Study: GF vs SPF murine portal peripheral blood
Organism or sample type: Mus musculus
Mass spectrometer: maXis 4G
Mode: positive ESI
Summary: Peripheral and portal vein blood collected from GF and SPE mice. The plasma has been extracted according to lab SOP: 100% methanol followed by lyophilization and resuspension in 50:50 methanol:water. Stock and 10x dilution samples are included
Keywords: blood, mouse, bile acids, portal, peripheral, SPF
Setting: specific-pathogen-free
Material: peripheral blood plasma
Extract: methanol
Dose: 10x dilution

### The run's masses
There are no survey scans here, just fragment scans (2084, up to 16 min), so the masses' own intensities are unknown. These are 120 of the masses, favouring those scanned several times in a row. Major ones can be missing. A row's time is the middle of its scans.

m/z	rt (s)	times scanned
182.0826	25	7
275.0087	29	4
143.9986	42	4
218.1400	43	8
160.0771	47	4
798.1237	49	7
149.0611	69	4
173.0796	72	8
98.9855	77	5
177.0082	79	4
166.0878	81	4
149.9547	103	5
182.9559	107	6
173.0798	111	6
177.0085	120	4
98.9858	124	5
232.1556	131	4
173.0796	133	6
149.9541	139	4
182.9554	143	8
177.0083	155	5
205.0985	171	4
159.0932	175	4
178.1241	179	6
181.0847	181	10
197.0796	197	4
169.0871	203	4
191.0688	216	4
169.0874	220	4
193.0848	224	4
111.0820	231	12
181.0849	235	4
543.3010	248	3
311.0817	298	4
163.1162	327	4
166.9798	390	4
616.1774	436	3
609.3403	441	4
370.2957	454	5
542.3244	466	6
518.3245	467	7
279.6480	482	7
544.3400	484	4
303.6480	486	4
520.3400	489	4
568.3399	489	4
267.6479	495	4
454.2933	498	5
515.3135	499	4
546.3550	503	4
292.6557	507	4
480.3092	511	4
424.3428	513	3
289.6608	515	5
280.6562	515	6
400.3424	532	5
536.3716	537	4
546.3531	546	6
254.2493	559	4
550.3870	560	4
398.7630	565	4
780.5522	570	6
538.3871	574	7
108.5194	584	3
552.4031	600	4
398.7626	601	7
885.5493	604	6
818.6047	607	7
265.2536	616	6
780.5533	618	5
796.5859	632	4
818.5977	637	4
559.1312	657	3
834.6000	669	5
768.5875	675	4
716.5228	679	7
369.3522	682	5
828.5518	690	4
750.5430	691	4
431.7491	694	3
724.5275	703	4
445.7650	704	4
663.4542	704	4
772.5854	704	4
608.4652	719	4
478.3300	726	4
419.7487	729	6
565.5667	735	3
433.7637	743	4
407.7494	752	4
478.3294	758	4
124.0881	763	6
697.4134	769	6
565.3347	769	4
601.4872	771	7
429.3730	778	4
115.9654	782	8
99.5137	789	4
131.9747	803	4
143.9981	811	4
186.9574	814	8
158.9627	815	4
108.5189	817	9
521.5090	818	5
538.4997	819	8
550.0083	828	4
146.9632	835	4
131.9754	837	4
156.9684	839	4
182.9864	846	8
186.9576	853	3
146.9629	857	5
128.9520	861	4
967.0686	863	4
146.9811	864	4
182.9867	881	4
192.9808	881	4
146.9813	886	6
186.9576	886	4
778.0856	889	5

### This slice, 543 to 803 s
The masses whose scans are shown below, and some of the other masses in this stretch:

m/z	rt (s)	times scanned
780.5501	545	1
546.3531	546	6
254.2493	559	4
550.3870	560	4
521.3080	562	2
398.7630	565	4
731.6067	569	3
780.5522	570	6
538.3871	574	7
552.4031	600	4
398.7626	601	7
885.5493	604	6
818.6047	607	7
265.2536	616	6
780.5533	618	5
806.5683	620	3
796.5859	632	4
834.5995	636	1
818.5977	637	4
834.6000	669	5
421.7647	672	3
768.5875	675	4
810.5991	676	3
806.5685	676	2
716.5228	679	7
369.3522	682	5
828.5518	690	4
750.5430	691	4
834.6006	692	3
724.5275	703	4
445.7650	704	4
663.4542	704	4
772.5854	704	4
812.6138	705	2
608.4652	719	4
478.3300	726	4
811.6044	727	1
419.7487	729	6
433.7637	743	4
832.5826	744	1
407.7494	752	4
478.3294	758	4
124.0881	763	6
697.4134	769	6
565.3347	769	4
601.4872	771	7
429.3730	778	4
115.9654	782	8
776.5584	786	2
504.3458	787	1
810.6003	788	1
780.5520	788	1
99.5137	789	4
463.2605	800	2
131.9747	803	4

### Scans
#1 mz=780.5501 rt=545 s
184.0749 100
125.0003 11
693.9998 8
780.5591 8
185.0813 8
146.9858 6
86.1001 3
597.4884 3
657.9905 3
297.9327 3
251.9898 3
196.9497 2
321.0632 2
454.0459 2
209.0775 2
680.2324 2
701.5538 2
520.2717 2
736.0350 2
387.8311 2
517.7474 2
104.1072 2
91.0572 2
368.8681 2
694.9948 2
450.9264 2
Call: C44H79NO8P+; most likely C44H78NO8P as [M+H]+. No structure assigned. Class: Glycerophospholipids.

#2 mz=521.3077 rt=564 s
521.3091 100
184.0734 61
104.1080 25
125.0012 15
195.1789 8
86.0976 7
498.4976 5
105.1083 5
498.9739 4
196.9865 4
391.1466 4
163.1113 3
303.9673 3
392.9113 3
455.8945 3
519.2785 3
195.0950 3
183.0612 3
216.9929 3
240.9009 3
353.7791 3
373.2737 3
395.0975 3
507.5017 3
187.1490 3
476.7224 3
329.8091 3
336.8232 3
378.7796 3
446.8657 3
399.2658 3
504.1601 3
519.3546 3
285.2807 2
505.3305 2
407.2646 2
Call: No formula scored well. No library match.

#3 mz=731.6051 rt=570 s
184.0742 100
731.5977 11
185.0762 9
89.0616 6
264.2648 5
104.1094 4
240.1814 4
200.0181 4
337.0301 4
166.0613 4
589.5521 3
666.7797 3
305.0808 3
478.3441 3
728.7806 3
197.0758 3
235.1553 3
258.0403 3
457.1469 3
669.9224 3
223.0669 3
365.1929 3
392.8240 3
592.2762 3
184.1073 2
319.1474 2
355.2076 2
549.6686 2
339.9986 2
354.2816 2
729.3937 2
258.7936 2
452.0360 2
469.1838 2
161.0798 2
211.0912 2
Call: Lipid: SM 36:1;O2 (C41H83N2O6P, [M+H]+).

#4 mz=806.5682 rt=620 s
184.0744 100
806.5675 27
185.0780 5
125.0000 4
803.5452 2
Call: Level 3: PC 38:6 | C46H80NO8P | [M+H]+.

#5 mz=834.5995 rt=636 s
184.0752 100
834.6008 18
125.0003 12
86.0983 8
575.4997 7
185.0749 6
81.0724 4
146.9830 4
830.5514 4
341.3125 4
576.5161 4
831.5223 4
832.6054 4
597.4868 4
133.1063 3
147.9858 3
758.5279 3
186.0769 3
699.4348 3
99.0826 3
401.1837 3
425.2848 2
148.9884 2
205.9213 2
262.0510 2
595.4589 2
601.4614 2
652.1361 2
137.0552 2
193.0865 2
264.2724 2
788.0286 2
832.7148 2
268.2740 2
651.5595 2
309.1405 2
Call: Probably PC 40:6, C48H84NO8P, as [M+H]+. A better scan would help confirm this.

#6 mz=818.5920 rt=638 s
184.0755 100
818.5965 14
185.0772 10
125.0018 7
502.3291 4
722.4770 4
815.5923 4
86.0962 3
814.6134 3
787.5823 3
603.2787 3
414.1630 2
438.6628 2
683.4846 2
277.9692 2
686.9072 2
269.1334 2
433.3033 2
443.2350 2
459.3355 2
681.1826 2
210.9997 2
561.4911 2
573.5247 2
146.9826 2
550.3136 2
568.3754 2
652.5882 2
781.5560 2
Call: Probably PC 36:2;O2, C44H84NO10P, as [M+H]+.

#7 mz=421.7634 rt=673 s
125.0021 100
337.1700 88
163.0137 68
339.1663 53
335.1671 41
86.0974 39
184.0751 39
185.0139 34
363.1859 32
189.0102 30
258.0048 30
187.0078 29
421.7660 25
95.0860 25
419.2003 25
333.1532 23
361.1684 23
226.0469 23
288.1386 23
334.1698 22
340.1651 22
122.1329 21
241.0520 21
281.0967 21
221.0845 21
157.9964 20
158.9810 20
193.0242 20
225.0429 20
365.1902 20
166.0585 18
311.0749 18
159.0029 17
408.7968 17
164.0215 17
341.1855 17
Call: No formula scored well. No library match.

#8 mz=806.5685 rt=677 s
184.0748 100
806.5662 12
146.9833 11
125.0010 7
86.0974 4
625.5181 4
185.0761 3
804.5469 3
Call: Lipid PC 38:6 (C46H80NO8P, [M+H]+); chains and positions are not fixed.

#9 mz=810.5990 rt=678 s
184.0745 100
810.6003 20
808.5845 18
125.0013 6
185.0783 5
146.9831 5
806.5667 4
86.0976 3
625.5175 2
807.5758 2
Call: C46H85NO8P+; most likely C46H84NO8P as [M+H]+. No structure assigned. Class: Glycerophospholipids.

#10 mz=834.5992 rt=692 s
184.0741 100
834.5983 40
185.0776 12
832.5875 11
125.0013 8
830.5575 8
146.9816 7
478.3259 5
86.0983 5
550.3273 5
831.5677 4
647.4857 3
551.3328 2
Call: Lipid PC 40:6 (C48H84NO8P, [M+H]+); chains and positions are not fixed.

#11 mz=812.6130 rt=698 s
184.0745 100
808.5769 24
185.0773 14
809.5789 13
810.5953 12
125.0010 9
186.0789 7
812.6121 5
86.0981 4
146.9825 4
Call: A weak lead: PC 38:4, C46H84NO8P, [M+H]+. The selected precursor is its M+2 isotope peak.

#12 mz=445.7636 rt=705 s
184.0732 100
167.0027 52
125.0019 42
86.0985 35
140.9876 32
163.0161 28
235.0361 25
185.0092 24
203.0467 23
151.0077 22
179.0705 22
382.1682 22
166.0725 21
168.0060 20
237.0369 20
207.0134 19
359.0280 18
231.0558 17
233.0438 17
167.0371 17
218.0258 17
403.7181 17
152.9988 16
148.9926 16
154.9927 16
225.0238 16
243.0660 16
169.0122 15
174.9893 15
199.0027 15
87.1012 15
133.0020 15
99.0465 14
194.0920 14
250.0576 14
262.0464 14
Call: Neutral losses: C3H6 to 403.7181. No formula scored well. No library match.

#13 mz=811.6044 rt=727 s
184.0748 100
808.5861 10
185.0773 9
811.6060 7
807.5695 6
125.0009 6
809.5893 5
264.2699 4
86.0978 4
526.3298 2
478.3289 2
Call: Probably PC 38:4, C46H84NO8P, as [M+H]+. The selected precursor is its M+1 isotope peak.

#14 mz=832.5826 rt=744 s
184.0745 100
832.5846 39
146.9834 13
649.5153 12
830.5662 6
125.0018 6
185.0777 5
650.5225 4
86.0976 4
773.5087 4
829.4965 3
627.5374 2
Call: C48H83NO8P+; most likely C48H82NO8P as [M+H]+. No structure assigned. Class: Glycerophospholipids.

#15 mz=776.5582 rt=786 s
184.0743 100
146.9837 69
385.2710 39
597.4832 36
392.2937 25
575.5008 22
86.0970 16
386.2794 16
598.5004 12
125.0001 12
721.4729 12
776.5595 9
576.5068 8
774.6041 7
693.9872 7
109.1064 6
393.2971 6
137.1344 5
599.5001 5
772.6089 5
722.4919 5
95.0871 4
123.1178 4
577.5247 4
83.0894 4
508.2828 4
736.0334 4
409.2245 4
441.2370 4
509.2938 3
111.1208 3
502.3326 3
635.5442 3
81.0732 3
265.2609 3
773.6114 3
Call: Ion formula probably C45H79NO7P+.

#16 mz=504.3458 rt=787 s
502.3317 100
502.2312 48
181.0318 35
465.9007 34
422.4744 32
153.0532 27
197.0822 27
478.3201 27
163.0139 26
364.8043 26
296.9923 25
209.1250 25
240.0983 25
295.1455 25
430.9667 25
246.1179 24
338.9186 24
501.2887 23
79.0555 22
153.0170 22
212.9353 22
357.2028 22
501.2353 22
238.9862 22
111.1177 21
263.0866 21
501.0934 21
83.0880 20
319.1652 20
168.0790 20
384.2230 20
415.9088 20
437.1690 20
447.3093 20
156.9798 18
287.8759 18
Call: No formula scored well. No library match.

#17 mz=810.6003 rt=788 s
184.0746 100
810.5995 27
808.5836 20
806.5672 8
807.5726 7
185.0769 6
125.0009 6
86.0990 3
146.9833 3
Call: C46H85NO8P+; most likely C46H84NO8P as [M+H]+. No structure assigned. Class: Glycerophospholipids. A better scan would help confirm this.

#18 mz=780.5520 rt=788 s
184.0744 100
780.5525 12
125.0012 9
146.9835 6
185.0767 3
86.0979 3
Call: C44H79NO8P+; most likely C44H78NO8P as [M+H]+. No structure assigned. Class: Glycerophospholipids.

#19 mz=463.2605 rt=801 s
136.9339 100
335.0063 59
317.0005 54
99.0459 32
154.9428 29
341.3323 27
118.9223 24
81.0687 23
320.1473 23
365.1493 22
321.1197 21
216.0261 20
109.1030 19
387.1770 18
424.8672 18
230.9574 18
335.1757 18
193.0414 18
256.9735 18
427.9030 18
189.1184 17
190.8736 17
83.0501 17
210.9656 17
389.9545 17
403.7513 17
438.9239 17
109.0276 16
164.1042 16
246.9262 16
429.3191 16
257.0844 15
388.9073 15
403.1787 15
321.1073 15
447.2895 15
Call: No formula scored well. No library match.

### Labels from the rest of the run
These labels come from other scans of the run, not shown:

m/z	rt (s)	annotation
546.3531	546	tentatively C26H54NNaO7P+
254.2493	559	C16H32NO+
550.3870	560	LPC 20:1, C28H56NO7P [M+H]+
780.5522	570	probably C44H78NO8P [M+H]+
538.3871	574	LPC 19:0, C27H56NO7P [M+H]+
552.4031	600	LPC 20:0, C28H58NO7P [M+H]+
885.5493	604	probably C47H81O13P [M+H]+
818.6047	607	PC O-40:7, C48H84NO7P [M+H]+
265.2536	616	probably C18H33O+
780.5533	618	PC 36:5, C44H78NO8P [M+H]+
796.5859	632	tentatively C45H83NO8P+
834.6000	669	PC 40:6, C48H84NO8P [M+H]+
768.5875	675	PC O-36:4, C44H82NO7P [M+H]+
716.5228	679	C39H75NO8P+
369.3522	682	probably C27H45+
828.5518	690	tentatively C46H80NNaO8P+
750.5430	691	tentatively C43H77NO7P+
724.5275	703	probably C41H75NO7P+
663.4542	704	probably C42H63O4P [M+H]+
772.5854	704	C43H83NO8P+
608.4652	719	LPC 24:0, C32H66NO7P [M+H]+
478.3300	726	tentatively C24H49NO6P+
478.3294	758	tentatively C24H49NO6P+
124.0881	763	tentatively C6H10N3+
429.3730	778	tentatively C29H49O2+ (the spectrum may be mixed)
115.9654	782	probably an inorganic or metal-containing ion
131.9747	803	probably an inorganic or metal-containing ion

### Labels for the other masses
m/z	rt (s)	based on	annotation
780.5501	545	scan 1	probably C44H78NO8P [M+H]+
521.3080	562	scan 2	unassigned
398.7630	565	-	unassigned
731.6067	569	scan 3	SM 36:1;O2, C41H83N2O6P [M+H]+
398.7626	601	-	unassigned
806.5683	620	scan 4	PC 38:6, C46H80NO8P [M+H]+
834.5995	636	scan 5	likely PC 40:6, C48H84NO8P [M+H]+
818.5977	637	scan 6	likely PC 36:2;O2, C44H84NO10P [M+H]+
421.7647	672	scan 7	unassigned
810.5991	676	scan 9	probably C46H84NO8P [M+H]+
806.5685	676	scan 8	PC 38:6, C46H80NO8P [M+H]+
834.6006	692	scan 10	PC 40:6, C48H84NO8P [M+H]+
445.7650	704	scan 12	unassigned
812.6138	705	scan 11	perhaps an isotope peak of C46H85NO8P+
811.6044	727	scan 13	perhaps an isotope peak of C46H85NO8P+
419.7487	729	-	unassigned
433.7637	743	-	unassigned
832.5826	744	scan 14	probably C48H82NO8P [M+H]+
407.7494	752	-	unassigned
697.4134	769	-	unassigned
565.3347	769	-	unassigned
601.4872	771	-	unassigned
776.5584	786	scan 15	tentatively C45H79NO7P+
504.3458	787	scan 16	unassigned
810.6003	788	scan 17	probably C46H84NO8P [M+H]+
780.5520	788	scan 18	probably C44H78NO8P [M+H]+
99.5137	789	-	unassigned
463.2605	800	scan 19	unassigned